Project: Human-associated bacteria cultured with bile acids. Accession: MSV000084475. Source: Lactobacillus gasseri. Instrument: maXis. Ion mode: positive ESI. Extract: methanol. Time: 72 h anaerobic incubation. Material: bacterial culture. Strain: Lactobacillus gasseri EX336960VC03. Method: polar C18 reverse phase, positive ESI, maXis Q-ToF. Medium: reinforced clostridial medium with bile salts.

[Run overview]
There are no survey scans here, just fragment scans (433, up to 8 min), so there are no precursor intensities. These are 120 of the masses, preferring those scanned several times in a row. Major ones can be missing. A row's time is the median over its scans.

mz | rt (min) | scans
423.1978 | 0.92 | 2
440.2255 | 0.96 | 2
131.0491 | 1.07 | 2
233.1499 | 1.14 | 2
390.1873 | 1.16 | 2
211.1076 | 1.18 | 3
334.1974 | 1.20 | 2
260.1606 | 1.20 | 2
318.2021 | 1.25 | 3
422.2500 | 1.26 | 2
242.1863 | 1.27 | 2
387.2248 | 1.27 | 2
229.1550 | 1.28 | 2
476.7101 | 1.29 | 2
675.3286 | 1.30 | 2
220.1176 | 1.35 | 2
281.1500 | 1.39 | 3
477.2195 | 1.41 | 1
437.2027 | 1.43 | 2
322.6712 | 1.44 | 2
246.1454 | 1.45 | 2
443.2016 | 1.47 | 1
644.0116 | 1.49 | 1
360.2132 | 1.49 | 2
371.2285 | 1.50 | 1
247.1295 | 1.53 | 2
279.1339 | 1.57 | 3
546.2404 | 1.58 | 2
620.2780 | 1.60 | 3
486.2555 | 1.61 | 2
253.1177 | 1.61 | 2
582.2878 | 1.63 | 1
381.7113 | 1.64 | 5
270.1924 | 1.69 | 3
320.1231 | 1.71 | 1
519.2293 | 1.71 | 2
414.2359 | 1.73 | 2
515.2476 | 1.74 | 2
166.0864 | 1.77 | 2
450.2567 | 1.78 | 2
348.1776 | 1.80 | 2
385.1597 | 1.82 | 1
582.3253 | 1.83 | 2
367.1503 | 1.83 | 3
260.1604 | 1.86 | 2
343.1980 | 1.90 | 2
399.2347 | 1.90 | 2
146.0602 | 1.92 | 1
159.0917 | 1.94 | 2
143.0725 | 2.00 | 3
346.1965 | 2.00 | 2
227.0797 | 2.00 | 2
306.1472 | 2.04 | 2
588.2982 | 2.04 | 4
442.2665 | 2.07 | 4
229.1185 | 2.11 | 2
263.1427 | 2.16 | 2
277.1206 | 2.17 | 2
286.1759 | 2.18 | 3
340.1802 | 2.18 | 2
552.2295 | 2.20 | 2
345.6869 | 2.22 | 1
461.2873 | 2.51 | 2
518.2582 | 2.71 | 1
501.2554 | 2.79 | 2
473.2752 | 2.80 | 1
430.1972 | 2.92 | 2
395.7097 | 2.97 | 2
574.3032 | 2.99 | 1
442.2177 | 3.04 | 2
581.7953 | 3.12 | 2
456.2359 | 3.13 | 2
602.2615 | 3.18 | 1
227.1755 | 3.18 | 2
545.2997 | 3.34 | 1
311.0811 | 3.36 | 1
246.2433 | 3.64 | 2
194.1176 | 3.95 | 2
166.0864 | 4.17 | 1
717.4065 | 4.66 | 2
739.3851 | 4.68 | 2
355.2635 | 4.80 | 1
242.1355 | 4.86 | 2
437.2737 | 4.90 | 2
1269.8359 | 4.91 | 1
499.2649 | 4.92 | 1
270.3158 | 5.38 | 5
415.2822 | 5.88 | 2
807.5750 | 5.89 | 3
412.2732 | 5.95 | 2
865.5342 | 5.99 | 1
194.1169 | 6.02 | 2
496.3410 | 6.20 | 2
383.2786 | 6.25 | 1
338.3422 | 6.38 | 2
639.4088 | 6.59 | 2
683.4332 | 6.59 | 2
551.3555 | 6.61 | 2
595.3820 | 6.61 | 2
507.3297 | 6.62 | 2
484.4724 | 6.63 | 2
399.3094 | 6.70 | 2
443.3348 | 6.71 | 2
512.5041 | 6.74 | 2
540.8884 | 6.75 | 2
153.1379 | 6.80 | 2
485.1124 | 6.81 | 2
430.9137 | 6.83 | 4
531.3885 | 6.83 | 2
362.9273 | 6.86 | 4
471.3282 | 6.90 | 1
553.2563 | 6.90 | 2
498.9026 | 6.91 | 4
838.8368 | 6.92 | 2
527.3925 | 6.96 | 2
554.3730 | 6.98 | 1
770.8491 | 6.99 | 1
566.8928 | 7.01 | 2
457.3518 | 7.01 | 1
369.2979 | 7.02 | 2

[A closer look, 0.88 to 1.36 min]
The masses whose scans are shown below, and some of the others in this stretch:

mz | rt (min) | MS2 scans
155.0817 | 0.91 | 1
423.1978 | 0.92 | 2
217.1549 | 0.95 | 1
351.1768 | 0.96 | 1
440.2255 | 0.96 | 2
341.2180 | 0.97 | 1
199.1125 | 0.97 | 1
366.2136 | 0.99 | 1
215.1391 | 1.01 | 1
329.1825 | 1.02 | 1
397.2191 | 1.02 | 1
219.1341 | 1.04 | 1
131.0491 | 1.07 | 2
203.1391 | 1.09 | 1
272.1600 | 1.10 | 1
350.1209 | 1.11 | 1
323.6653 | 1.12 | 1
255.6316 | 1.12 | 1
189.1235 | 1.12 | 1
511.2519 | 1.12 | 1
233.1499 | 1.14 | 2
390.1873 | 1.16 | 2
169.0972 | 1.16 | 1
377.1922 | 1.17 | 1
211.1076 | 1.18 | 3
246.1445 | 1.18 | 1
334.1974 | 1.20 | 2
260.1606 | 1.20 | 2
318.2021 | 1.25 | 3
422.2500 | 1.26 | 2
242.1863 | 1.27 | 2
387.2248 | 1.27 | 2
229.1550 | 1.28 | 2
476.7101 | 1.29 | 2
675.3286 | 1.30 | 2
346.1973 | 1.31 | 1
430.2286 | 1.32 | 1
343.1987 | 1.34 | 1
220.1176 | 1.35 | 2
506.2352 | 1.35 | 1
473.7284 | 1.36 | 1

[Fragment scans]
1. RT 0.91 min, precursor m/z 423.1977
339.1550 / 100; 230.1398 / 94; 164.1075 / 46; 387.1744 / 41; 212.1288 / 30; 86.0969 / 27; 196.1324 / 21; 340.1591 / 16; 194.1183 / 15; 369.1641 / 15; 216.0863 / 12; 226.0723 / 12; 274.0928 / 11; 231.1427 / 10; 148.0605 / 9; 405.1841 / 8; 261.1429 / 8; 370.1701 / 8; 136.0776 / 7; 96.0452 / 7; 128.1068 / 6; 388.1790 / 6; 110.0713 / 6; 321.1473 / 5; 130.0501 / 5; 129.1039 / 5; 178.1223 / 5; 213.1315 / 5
C17H31N2O10+; most likely C17H30N2O10 as [M+H]+. No structure assigned. Confidence 0.94. Class: Carboxylic acids and derivatives.
Candidates for C17H30N2O10 [M+H]+, with the chance of each: N-Fructosyl isoleucylglutamate, CCC(C)C(NCC1(O)OCC(O)C(O)C1O)C(=O)NC(CCC(=O)O)C(=O)O, p=14%; CC(C)CC(NCC(=O)C(O)C(O)C(O)CO)C(=O)NC(CCC(=O)O)C(=O)O (in silico), p=10%; other, p=76%
Assigned peaks: 86.0969 = C5H12N+; 96.0452 = C5H6NO+; 128.1068 = C7H14NO+; 130.0501 = C5H8NO3+; 148.0605 = C5H10NO4+; 164.1075 = C10H14NO+; 178.1223 = C11H16NO+; 194.1183 = C11H16NO2+; 196.1324 = C11H18NO2+; 212.1288 = C11H18NO3+; 216.0863 = C9H14NO5+; 226.0723 = C10H12NO5+; 230.1398 = C11H20NO4+; 261.1429 = C11H21N2O5+; 274.0928 = C11H16NO7+; 339.1550 = C16H23N2O6+; 369.1641 = C17H25N2O7+ (3 H2O lost); 370.1701 = C14H28NO10+ (C3H3N lost); 387.1744 = C17H27N2O8+ (2 H2O lost)

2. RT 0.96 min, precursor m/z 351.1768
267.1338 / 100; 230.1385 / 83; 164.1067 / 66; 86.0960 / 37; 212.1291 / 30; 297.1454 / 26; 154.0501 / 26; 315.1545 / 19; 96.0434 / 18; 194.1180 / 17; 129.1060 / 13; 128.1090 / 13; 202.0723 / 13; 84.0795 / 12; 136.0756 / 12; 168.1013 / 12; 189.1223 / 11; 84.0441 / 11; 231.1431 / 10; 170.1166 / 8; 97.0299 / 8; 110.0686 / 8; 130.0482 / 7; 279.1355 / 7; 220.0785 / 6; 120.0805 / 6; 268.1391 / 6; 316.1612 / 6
C14H27N2O8+; most likely C14H26N2O8 as [M+H]+. No structure assigned. Confidence 0.97.
Candidates for C14H26N2O8 [M+H]+, with the chance of each: CC(C)CC(NCC(=O)C(O)C(O)C(O)CO)C(=O)NCC(=O)O (in silico), p=10%; CCC(C)C(NCC(=O)C(O)C(O)C(O)CO)C(=O)NCC(=O)O (in silico), p=4%; other, p=86%
Assigned peaks: 84.0441 = C4H6NO+; 86.0960 = C5H12N+; 96.0434 = C5H6NO+; 120.0805 = C8H10N+; 136.0756 = C8H10NO+; 154.0501 = C7H8NO3+; 164.1067 = C10H14NO+; 168.1013 = C9H14NO2+; 170.1166 = C9H16NO2+; 189.1223 = C8H17N2O3+; 194.1180 = C11H16NO2+; 212.1291 = C11H18NO3+; 230.1385 = C11H20NO4+; 267.1338 = C13H19N2O4+; 279.1355 = C14H19N2O4+; 297.1454 = C14H21N2O5+ (3 H2O lost); 315.1545 = C14H23N2O6+ (2 H2O lost)

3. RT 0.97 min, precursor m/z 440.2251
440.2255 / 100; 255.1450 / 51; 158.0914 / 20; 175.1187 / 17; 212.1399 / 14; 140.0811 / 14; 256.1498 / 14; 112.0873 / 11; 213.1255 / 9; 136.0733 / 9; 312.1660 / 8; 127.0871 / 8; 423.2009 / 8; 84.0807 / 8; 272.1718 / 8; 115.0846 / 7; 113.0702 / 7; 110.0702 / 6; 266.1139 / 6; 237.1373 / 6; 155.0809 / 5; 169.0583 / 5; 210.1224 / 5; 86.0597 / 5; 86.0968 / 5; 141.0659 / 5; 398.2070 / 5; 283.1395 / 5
Comes out with scan 1, and together they fit one molecule, C17H30N2O10, as [M+H]+ there and [M+NH4]+ here. Without that clue: C18H30N7O6+; most likely C18H29N7O6 as [M+H]+. No structure assigned. Confidence 0.95. Class: Polypeptides.
Candidates for C18H29N7O6 [M+H]+, with the chance of each: N=C(N)NCCCC(NC(=O)C1CCCN1C(=O)CNC(=O)C1CCC(=O)N1)C(=O)O (in silico), p=16%; other, p=84%
Assigned peaks: 84.0807 = C5H10N+; 86.0597 = C4H8NO+; 86.0968 = C5H12N+; 112.0873 = C5H10N3+; 113.0702 = C5H9N2O+; 127.0871 = C6H11N2O+; 140.0811 = C6H10N3O+; 141.0659 = C6H9N2O2+; 155.0809 = C7H11N2O2+; 175.1187 = C6H15N4O2+; 212.1399 = C10H18N3O2+; 213.1255 = C13H15N3+•; 255.1450 = C11H19N4O3+; 266.1139 = C12H16N3O4+; 272.1718 = C11H22N5O3+; 283.1395 = C12H19N4O4+; 312.1660 = C13H22N5O4+; 423.2009 = C18H27N6O6+ (NH3 lost); 440.2255 = precursor

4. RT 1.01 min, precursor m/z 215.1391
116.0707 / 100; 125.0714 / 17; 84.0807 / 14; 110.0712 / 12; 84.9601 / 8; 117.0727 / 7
C10H19N2O3+; most likely C10H18N2O3 as [M+H]+. No structure assigned. Confidence 0.94. Class: Carboxylic acids and derivatives.
Candidates for C10H18N2O3 [M+H]+, with the chance of each: Valylproline, CC(C)C(N)C(=O)N1CCCC1C(=O)O, p=24%; other, p=76%
Assigned peaks: 84.0807 = C5H10N+; 116.0707 = C5H10NO2+ (C5H9NO lost); 125.0714 = C6H9N2O+ (C4H10O2 lost)

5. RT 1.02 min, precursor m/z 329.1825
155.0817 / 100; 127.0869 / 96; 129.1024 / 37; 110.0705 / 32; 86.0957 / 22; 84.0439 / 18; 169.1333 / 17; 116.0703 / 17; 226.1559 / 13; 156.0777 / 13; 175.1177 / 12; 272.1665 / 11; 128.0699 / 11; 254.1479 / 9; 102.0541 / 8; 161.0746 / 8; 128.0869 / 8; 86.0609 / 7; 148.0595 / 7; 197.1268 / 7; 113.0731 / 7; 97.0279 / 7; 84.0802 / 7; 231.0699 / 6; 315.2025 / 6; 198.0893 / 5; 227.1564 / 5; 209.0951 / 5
C14H25N4O5+; most likely C14H24N4O5 as [M+H]+. No structure assigned. Confidence 0.96. Class: Polypeptides.
Candidates for C14H24N4O5 [M+H]+, with the chance of each: CC(C)C(NC(=O)C1CCCN1C(=O)CN)C(=O)NCC(=O)O (in silico), p=13%; other, p=87%
Assigned peaks: 84.0439 = C4H6NO+; 84.0802 = C5H10N+; 86.0609 = C4H8NO+; 86.0957 = C5H12N+; 97.0279 = C5H5O2+; 102.0541 = C4H8NO2+; 110.0705 = C5H8N3+; 116.0703 = C5H10NO2+; 127.0869 = C6H11N2O+; 128.0699 = C6H10NO2+; 129.1024 = C6H13N2O+; 148.0595 = C5H10NO4+; 155.0817 = C7H11N2O2+; 169.1333 = C9H17N2O+; 226.1559 = C11H20N3O2+

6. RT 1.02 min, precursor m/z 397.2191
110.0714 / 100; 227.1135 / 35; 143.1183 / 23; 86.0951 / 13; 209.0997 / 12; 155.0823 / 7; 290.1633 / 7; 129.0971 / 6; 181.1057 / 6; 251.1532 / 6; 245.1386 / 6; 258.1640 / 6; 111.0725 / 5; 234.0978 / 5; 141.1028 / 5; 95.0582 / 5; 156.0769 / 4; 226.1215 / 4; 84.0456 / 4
C17H29N6O5+; most likely C17H28N6O5 as [M+H]+. No structure assigned. Confidence 0.94.
Candidates for C17H28N6O5 [M+H]+, with the chance of each: CC(C)CC(NC(=O)CN)C(=O)NC(Cc1cnc[nH]1)C(=O)NC(C)C(=O)O (in silico), p=12%; CCC(C)C(NC(=O)CN)C(=O)NC(Cc1cnc[nH]1)C(=O)NC(C)C(=O)O (in silico), p=10%; other, p=78%
Assigned peaks: 110.0714 = C5H8N3+; 141.1028 = C7H13N2O+; 143.1183 = C7H15N2O+; 155.0823 = C7H11N2O2+; 156.0769 = C6H10N3O2+; 227.1135 = C9H15N4O3+; 234.0978 = C10H12N5O2+

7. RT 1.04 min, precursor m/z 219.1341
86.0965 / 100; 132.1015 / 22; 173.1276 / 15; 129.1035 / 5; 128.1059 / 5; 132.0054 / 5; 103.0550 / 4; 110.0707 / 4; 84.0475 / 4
C9H19N2O4+; most likely C9H18N2O4 as [M+H]+. No structure assigned. Confidence 0.93.
Assigned peaks: 86.0965 = C5H12N+; 103.0550 = C8H7+; 132.1015 = C6H14NO2+ (C3H5NO2 lost); 173.1276 = C8H17N2O2+ (CH2O2 lost)

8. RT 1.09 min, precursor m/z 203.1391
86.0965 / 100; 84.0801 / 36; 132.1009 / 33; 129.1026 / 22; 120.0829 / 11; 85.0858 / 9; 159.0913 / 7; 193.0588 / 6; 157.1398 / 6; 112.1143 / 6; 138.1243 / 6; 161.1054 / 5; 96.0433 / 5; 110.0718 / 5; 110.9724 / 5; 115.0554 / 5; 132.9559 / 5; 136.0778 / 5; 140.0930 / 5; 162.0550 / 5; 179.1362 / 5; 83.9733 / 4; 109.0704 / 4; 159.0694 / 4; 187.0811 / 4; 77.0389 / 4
C9H19N2O3+; most likely C9H18N2O3 as [M+H]+. No structure assigned. Confidence 0.94.
Candidates for C9H18N2O3 [M+H]+, with the chance of each: Ala-Ile, CCC(C)C(NC(=O)C(C)N)C(=O)O, p=23%; Ala-Leu, CC(C)CC(NC(=O)C(C)N)C(=O)O, p=4%; other, p=73%
Assigned peaks: 77.0389 = C6H5+; 84.0801 = C5H10N+; 86.0965 = C5H12N+; 129.1026 = C6H13N2O+ (C3H6O2 lost); 132.1009 = C6H14NO2+ (C3H5NO lost)

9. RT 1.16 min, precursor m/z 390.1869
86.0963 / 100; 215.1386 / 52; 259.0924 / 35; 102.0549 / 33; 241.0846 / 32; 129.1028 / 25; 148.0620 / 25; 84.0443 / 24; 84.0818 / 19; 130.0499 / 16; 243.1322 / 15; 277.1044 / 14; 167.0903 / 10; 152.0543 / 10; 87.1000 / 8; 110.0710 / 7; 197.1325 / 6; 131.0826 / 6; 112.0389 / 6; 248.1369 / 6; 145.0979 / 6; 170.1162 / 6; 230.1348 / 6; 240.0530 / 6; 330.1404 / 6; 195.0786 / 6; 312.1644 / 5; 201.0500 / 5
C16H28N3O8+; most likely C16H27N3O8 as [M+H]+. No structure assigned. Confidence 0.96.
Candidates for C16H27N3O8 [M+H]+, with the chance of each: Ile-Glu-Glu, CCC(C)C(N)C(=O)NC(CCC(=O)O)C(=O)NC(CCC(=O)O)C(=O)O, p=8%; Leu-Glu-Glu, CC(C)CC(N)C(=O)NC(CCC(=O)O)C(=O)NC(CCC(=O)O)C(=O)O, p=6%; other, p=86%
Assigned peaks: 84.0443 = C4H6NO+; 86.0963 = C5H12N+; 102.0549 = C4H8NO2+; 110.0710 = C5H8N3+; 112.0389 = C5H6NO2+; 129.1028 = C6H13N2O+; 130.0499 = C5H8NO3+; 145.0979 = C6H13N2O2+; 197.1325 = C15H17+; 201.0500 = C7H9N2O5+; 215.1386 = C10H19N2O3+; 259.0924 = C10H15N2O6+; 277.1044 = C10H17N2O7+; 312.1644 = C12H26NO8+ (C4H2N2 lost)

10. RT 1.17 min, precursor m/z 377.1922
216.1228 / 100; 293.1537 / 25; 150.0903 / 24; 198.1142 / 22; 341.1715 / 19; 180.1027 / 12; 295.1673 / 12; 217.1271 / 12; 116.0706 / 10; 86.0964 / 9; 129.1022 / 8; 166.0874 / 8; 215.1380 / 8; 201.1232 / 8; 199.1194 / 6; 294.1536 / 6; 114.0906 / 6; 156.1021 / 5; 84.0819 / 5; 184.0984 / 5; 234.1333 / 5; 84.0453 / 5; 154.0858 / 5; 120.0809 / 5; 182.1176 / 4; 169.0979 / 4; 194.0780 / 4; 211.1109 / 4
C16H29N2O8+; most likely C16H28N2O8 as [M+H]+. No structure assigned. Confidence 0.96.
Assigned peaks: 84.0453 = C4H6NO+; 86.0964 = C5H12N+; 114.0906 = C6H12NO+; 116.0706 = C5H10NO2+; 120.0809 = C8H10N+; 129.1022 = C6H13N2O+; 154.0858 = C8H12NO2+; 156.1021 = C8H14NO2+; 169.0979 = C8H13N2O2+; 180.1027 = C10H14NO2+; 182.1176 = C10H16NO2+; 198.1142 = C13H14N2+•; 201.1232 = C9H17N2O3+; 211.1109 = C15H15O+; 215.1380 = C10H19N2O3+; 216.1228 = C10H18NO4+; 234.1333 = C10H20NO5+; 294.1536 = C12H24NO7+ (C4H5NO lost); 341.1715 = C16H25N2O6+ (2 H2O lost)

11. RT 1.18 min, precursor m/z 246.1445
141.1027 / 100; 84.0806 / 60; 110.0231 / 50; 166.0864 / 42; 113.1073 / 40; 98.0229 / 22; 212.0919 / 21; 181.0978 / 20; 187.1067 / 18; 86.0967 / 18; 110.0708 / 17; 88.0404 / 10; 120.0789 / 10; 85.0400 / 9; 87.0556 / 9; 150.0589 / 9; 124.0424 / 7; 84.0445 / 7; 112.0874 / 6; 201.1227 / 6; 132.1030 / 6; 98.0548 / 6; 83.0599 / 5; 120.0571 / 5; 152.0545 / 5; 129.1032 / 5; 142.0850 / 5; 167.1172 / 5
Tentatively Asn-Leu, CC(C)CC(NC(=O)C(N)CC(N)=O)C(=O)O or a related isomer (C10H19N3O4, [M+H]+). Confidence 0.60.
Assigned peaks: 83.0599 = C4H7N2+; 84.0445 = C4H6NO+; 84.0806 = C5H10N+; 85.0400 = C3H5N2O+; 86.0967 = C5H12N+; 87.0556 = C3H7N2O+; 98.0229 = C4H4NO2+; 110.0231 = C5H4NO2+; 110.0708 = C5H8N3+; 112.0874 = C5H10N3+; 113.1073 = C6H13N2+; 129.1032 = C6H13N2O+; 141.1027 = C7H13N2O+; 166.0864 = C9H12NO2+; 167.1172 = C9H15N2O+ (CH5NO3 lost); 181.0978 = C9H13N2O2+; 187.1067 = C8H15N2O3+ (C2H5NO lost); 201.1227 = C9H17N2O3+ (CH3NO lost)

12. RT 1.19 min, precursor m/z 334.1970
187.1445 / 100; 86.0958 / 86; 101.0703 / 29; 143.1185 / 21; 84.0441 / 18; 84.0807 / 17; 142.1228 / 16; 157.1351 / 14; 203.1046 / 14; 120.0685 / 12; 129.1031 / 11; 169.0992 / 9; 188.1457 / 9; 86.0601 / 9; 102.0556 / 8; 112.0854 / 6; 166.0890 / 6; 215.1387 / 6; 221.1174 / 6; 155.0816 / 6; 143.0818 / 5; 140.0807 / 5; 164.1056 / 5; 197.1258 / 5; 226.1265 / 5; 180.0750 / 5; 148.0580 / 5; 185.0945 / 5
C14H28N3O6+; most likely C14H27N3O6 as [M+H]+. No structure assigned. Confidence 0.96.
Candidates for C14H27N3O6 [M+H]+, with the chance of each: Leu-Thr-Thr, CC(C)CC(N)C(=O)NC(C(=O)NC(C(=O)O)C(C)O)C(C)O, p=15%; Ile-Thr-Thr, CCC(C)C(N)C(=O)NC(C(=O)NC(C(=O)O)C(C)O)C(C)O, p=9%; other, p=76%
Assigned peaks: 84.0441 = C4H6NO+; 84.0807 = C5H10N+; 86.0601 = C4H8NO+; 86.0958 = C5H12N+; 101.0703 = C4H9N2O+; 102.0556 = C4H8NO2+; 120.0685 = C7H8N2+•; 129.1031 = C6H13N2O+; 142.1228 = C8H16NO+; 143.0818 = C6H11N2O2+; 143.1185 = C7H15N2O+; 155.0816 = C7H11N2O2+; 187.1445 = C9H19N2O2+; 203.1046 = C11H13N3O+•; 215.1387 = C10H19N2O3+; 221.1174 = C13H17O3+

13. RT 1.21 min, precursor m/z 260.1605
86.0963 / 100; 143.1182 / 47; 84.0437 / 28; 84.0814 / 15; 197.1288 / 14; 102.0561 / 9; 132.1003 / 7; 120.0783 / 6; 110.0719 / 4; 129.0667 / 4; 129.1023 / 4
C11H22N3O4+; most likely C11H21N3O4 as [M+H]+. No structure assigned. Confidence 0.98. Class: Carboxylic acids and derivatives.
Candidates for C11H21N3O4 [M+H]+, with the chance of each: Gly-Ile-Ala, CCC(C)C(NC(=O)CN)C(=O)NC(C)C(=O)O, p=9%; Gly-Ala-Ile, CCC(C)C(NC(=O)C(C)NC(=O)CN)C(=O)O, p=6%; Ala-Gly-Ile, CCC(C)C(NC(=O)CNC(=O)C(C)N)C(=O)O, p=4%; Gly-Leu-Ala, CC(C)CC(NC(=O)CN)C(=O)NC(C)C(=O)O, p=3%; other, p=78%
Assigned peaks: 84.0437 = C4H6NO+; 84.0814 = C5H10N+; 86.0963 = C5H12N+; 110.0719 = C5H8N3+; 129.0667 = C5H9N2O2+; 129.1023 = C6H13N2O+; 143.1182 = C7H15N2O+; 197.1288 = C10H17N2O2+ (CH5NO2 lost)

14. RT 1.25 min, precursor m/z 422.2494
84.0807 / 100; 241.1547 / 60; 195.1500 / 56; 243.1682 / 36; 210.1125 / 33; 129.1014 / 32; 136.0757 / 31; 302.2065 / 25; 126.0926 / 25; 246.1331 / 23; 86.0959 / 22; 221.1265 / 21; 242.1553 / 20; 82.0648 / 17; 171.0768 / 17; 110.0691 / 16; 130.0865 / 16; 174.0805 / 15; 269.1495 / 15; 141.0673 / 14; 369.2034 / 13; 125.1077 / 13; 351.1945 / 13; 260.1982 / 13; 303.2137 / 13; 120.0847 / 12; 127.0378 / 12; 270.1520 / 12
C18H36N3O8+; most likely C18H35N3O8 as [M+H]+. No structure assigned. A better scan would help confirm this. Confidence 0.73.
Assigned peaks: 82.0648 = C5H8N+; 84.0807 = C5H10N+; 86.0959 = C5H12N+; 125.1077 = C7H13N2+; 127.0378 = C4H5N3O2+•; 129.1014 = C6H13N2O+; 130.0865 = C6H12NO2+; 136.0757 = C8H10NO+; 171.0768 = C7H11N2O3+; 195.1500 = C11H19N2O+; 210.1125 = C11H16NO3+; 241.1547 = C12H21N2O3+; 246.1331 = C11H20NO5+; 302.2065 = C14H28N3O4+; 369.2034 = C18H29N2O6+ (2 H2O + NH3 lost)

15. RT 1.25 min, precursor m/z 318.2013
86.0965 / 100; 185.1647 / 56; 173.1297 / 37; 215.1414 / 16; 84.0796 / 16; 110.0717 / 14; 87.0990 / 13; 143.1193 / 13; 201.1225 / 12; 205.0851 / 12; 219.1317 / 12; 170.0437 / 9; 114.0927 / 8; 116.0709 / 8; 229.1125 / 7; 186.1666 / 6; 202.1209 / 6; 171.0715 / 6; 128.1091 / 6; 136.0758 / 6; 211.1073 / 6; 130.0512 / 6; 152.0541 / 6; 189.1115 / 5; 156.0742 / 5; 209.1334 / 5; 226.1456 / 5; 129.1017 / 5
C14H28N3O5+; most likely C14H27N3O5 as [M+H]+. No structure assigned. A better scan would help confirm this. Confidence 0.79.
Candidates for C14H27N3O5 [M+H]+, with the chance of each: Val-Leu-Ser, CC(C)CC(NC(=O)C(N)C(C)C)C(=O)NC(CO)C(=O)O, p=12%; Val-Ile-Ser, CCC(C)C(NC(=O)C(N)C(C)C)C(=O)NC(CO)C(=O)O, p=7%; Leu-Val-Ser, CC(C)CC(N)C(=O)NC(C(=O)NC(CO)C(=O)O)C(C)C, p=7%; Ile-Ser-Val, CCC(C)C(N)C(=O)NC(CO)C(=O)NC(C(=O)O)C(C)C, p=5%; Ser-Ile-Val, CCC(C)C(NC(=O)C(N)CO)C(=O)NC(C(=O)O)C(C)C, p=4%; other, p=65%
Assigned peaks: 86.0965 = C5H12N+; 110.0717 = C5H8N3+; 116.0709 = C5H10NO2+; 129.1017 = C6H13N2O+; 136.0758 = C8H10NO+; 185.1647 = C10H21N2O+; 189.1115 = C9H17O4+; 201.1225 = C9H17N2O3+; 215.1414 = C13H17N3+•

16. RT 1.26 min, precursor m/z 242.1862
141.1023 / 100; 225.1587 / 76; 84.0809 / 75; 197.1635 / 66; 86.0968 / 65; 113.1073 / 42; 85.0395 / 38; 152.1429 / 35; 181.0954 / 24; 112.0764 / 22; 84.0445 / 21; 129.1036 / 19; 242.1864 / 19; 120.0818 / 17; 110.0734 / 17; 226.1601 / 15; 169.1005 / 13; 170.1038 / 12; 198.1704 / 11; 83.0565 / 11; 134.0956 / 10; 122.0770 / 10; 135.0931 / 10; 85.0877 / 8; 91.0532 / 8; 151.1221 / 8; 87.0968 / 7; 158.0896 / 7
C12H24N3O2+; most likely C12H23N3O2 as [M+H]+. No structure assigned. Confidence 0.83.
Candidates for C12H23N3O2 [M+H]+, with the chance of each: 3-(4-aminobutyl)-6-(2-methylpropyl)piperazine-2,5-dione, CC(C)CC1NC(=O)C(CCCCN)NC1=O, p=27%; 3-(4-aminobutyl)-6-[(2S)-butan-2-yl]piperazine-2,5-dione, CCC(C)C1NC(=O)C(CCCCN)NC1=O (in silico), p=8%; other, p=65%
Assigned peaks: 84.0445 = C4H6NO+; 84.0809 = C5H10N+; 85.0395 = C3H5N2O+; 86.0968 = C5H12N+; 112.0764 = C6H10NO+; 113.1073 = C6H13N2+; 134.0956 = C9H12N+; 141.1023 = C7H13N2O+; 151.1221 = C9H15N2+ (C3H9NO2 lost); 152.1429 = C10H18N+ (C2H6N2O2 lost); 225.1587 = C12H21N2O2+ (NH3 lost); 242.1864 = precursor

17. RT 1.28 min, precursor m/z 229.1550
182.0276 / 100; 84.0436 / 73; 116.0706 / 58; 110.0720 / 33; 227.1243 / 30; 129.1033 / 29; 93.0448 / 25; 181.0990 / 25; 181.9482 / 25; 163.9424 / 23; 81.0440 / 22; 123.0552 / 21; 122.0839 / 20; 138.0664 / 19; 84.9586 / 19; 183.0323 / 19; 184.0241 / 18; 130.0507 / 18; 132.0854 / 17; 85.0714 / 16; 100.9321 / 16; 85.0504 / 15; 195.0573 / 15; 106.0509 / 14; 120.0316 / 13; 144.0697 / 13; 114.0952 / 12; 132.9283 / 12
Composition C11H21N2O3+; not identified further. A better scan would help confirm this. Much of the strong signal is not assigned to this ion.

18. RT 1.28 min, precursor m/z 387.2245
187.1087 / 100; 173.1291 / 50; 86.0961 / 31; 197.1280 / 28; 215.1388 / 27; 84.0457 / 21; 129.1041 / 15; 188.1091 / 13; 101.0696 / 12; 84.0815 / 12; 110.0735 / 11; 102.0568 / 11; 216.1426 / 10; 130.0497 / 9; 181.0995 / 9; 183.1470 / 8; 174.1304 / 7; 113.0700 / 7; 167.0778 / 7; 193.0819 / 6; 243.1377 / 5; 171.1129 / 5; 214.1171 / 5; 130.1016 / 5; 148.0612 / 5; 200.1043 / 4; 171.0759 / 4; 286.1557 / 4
Tentative composition C17H31N4O6+. Confidence 0.67.
Assigned peaks: 84.0815 = C5H10N+; 86.0961 = C5H12N+; 113.0700 = C5H9N2O+; 130.0497 = C5H8NO3+; 148.0612 = C5H10NO4+; 171.0759 = C7H11N2O3+; 171.1129 = C8H15N2O2+; 173.1291 = C8H17N2O2+; 187.1087 = C8H15N2O3+; 193.0819 = C6H13N2O5+; 197.1280 = C10H17N2O2+; 215.1388 = C10H19N2O3+; 286.1557 = C16H20N3O2+

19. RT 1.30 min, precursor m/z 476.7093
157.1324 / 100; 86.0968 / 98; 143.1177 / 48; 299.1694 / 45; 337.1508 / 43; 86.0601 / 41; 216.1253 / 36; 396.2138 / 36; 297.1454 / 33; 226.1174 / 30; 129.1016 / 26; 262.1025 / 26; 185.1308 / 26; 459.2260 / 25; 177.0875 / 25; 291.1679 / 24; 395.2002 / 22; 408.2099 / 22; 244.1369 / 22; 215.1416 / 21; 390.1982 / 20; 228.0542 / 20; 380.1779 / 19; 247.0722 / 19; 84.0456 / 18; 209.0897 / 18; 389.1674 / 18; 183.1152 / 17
By mass alone: 86.0968 C5H12N+, 86.0601 C4H8NO+. Possible markers: 86.0968 (leucine or isoleucine immonium). Formula: undetermined. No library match.

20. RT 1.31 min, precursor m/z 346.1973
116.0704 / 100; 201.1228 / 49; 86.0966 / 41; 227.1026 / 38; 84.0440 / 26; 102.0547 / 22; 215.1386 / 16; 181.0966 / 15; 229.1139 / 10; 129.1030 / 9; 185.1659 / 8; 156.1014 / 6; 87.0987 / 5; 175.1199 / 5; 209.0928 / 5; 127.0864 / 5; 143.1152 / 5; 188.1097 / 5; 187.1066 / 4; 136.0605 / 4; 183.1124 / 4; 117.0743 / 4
C15H28N3O6+; most likely C15H27N3O6 as [M+H]+. No structure assigned. Confidence 0.90.
Assigned peaks: 84.0440 = C4H6NO+; 86.0966 = C5H12N+; 102.0547 = C4H8NO2+; 116.0704 = C5H10NO2+; 127.0864 = C6H11N2O+; 129.1030 = C6H13N2O+; 136.0605 = C4H10NO4+; 156.1014 = C8H14NO2+; 181.0966 = C9H13N2O2+; 183.1124 = C9H15N2O2+; 185.1659 = C10H21N2O+; 187.1066 = C8H15N2O3+; 201.1228 = C9H17N2O3+; 215.1386 = C10H19N2O3+; 227.1026 = C10H15N2O4+

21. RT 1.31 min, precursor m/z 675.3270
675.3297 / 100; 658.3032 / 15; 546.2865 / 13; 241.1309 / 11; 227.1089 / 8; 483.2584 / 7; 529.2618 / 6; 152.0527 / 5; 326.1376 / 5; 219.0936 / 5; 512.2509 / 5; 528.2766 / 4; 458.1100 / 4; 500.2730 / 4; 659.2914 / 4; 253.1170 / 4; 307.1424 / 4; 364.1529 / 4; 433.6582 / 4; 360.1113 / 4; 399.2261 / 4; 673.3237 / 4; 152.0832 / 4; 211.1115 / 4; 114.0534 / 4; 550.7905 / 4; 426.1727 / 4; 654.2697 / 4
Tentative composition C27H47N8O12+. A better scan would help confirm this. Confidence 0.57.
Candidates for C27H46N8O12 [M+H]+, with the chance of each: CC(C)CC(NC(=O)C(CCC(=O)O)NC(=O)C(N)CCCN=C(N)N)C(=O)NC(CCC(=O)O)C(=O)NC(CCC(=O)O)C(=O)O, p=9%; CCC(C)C(NC(=O)C(CCC(=O)O)NC(=O)C(N)CCCNC(=N)N)C(=O)NC(CCC(=O)O)C(=O)NC(CCC(=O)O)C(=O)O (in silico), p=3%; other, p=88%
Assigned peaks: 152.0832 = C9H12O2+•; 211.1115 = C15H15O+; 546.2865 = C22H40N7O9+; 658.3032 = C27H44N7O12+ (NH3 lost)

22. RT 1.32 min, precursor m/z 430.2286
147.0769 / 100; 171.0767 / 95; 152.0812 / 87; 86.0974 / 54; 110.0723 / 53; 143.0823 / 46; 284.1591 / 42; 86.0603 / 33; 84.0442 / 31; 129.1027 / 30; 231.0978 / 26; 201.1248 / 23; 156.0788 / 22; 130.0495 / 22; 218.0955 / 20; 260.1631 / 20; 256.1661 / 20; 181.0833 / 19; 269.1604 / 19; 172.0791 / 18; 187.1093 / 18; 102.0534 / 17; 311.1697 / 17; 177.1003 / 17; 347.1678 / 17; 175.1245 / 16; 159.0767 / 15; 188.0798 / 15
C18H32N5O7+; most likely C18H31N5O7 as [M+H]+. No structure assigned. Confidence 0.94.
Assigned peaks: 84.0442 = C4H6NO+; 86.0603 = C4H8NO+; 86.0974 = C5H12N+; 129.1027 = C6H13N2O+; 130.0495 = C5H8NO3+; 143.0823 = C6H11N2O2+; 147.0769 = C5H11N2O3+; 152.0812 = C7H10N3O+; 159.0767 = C6H11N2O3+; 171.0767 = C7H11N2O3+; 187.1093 = C11H13N3+•; 201.1248 = C12H15N3+•; 218.0955 = C16H12N+; 231.0978 = C9H15N2O5+; 256.1661 = C12H22N3O3+; 284.1591 = C13H22N3O4+; 311.1697 = C14H23N4O4+; 347.1678 = C14H25N3O7+•

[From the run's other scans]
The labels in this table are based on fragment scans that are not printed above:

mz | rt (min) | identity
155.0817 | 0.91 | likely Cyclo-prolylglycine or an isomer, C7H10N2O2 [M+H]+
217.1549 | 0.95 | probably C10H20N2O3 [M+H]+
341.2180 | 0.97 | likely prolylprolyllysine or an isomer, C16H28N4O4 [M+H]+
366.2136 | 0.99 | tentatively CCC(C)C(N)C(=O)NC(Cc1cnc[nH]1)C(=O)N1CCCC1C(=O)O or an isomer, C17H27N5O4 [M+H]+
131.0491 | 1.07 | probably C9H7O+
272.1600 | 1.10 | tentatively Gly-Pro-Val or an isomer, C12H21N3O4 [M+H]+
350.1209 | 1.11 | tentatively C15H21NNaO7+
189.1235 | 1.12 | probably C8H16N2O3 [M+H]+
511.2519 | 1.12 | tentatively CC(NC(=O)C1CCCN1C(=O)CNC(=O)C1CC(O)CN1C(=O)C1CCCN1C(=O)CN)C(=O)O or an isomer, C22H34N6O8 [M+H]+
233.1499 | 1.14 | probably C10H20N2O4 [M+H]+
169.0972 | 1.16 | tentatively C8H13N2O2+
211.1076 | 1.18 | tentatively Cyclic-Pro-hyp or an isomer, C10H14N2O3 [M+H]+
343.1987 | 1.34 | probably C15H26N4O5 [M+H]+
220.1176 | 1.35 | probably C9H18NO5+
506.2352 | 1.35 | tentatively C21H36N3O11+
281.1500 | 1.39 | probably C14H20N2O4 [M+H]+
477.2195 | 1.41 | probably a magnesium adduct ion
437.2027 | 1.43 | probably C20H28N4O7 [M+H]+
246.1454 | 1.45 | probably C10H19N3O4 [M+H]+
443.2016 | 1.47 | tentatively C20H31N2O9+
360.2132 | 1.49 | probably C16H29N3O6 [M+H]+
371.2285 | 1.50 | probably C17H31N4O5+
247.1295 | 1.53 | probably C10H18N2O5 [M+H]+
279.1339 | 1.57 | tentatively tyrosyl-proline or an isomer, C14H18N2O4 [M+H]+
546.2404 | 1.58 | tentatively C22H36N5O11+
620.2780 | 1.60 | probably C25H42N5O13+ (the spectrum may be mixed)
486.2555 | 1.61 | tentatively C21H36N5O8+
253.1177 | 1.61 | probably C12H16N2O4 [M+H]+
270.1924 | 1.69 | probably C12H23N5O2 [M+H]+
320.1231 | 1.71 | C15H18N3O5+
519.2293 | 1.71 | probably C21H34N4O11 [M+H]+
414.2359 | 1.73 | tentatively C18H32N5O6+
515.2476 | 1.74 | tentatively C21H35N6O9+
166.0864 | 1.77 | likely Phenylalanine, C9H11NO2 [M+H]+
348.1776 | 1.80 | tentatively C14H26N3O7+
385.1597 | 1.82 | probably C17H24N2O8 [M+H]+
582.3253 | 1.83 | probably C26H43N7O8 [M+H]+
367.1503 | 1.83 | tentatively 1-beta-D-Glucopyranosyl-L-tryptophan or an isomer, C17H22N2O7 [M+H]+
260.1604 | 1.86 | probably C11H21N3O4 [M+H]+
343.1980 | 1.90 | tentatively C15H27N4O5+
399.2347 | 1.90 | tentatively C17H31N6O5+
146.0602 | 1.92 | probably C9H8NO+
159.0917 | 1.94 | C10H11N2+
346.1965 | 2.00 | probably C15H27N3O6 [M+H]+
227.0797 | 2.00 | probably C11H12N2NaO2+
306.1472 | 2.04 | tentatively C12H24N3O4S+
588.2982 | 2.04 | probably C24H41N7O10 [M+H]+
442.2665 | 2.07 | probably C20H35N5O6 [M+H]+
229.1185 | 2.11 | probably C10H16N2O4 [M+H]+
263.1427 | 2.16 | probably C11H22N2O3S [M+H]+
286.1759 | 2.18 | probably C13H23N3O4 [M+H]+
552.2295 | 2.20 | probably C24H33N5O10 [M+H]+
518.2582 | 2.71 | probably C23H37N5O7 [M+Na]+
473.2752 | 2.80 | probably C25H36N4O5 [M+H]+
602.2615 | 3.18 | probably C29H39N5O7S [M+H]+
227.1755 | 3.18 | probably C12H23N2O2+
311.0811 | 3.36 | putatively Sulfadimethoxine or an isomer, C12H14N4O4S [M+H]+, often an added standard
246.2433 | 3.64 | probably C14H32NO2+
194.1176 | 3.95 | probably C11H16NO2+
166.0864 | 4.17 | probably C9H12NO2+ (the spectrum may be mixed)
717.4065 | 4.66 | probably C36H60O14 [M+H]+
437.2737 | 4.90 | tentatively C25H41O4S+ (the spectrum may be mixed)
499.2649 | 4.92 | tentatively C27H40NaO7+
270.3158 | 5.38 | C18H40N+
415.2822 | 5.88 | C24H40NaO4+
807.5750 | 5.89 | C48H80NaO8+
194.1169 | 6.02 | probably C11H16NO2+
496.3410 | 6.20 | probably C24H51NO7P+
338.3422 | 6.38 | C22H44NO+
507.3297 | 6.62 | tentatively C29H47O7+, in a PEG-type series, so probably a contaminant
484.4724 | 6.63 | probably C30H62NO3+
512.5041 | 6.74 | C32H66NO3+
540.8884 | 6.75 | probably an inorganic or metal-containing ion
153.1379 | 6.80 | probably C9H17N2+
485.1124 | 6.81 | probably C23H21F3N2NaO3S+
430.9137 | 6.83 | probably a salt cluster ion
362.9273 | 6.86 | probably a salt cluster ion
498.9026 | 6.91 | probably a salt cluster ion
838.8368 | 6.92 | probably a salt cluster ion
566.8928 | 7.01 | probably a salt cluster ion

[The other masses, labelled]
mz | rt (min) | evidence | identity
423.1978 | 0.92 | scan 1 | probably C17H30N2O10 [M+H]+
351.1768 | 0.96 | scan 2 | probably C14H26N2O8 [M+H]+
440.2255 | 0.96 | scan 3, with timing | probably C18H29N7O6 [M+H]+, though it may just be [M+NH4]+ of the molecule that gives 423.1978 (C17H30N2O10)
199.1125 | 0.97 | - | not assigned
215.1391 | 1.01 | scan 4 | probably C10H18N2O3 [M+H]+
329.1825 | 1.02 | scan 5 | probably C14H24N4O5 [M+H]+
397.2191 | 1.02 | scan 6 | probably C17H28N6O5 [M+H]+
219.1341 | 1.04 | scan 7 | probably C9H18N2O4 [M+H]+
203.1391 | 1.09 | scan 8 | probably C9H18N2O3 [M+H]+
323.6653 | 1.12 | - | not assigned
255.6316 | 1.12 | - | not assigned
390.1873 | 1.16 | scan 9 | probably C16H27N3O8 [M+H]+
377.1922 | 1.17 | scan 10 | probably C16H28N2O8 [M+H]+
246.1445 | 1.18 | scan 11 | tentatively Asn-Leu or an isomer, C10H19N3O4 [M+H]+
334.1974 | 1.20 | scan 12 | probably C14H27N3O6 [M+H]+
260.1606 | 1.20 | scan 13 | probably C11H21N3O4 [M+H]+
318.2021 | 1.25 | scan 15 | probably C14H27N3O5 [M+H]+
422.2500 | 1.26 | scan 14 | probably C18H35N3O8 [M+H]+
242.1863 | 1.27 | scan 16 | probably C12H23N3O2 [M+H]+
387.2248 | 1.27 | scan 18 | tentatively C17H31N4O6+
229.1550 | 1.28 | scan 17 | probably C11H21N2O3+ (the spectrum may be mixed)
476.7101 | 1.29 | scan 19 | not assigned
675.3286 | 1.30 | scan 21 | tentatively C27H47N8O12+
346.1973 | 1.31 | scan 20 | probably C15H27N3O6 [M+H]+
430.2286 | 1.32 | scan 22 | probably C18H31N5O7 [M+H]+
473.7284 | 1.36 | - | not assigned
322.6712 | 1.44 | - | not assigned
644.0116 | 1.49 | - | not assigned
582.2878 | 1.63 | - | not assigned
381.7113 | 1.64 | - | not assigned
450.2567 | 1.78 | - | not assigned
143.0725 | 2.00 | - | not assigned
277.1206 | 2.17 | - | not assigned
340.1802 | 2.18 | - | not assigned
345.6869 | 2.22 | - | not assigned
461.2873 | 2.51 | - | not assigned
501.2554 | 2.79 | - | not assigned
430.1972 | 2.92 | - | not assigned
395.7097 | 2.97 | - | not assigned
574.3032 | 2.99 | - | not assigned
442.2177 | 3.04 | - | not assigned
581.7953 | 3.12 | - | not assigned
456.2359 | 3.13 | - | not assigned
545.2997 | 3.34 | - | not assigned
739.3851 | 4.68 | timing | probably [M+Na]+ of the molecule that gives 717.4065 (C36H60O14)
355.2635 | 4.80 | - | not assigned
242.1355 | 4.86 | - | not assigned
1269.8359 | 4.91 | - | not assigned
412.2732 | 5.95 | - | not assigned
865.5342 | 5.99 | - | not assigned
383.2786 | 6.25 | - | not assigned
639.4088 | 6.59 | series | likely a PEG-type polymer or detergent, in a series 44.026 Da apart in neutral mass
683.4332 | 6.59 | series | likely a PEG-type polymer or detergent, in a series 44.026 Da apart in neutral mass
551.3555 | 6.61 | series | likely a PEG-type polymer or detergent, in a series 44.026 Da apart in neutral mass
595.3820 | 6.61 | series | likely a PEG-type polymer or detergent, in a series 44.026 Da apart in neutral mass
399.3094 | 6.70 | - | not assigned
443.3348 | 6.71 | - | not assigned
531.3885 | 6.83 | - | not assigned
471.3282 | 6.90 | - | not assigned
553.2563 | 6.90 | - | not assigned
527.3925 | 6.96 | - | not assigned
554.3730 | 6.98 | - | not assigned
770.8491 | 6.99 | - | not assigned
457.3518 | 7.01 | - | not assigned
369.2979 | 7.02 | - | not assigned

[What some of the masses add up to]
- At 4.66 min, 2 masses probably come from one molecule, C36H60O14: 717.4065 [M+H]+ and 739.3851 [M+Na]+.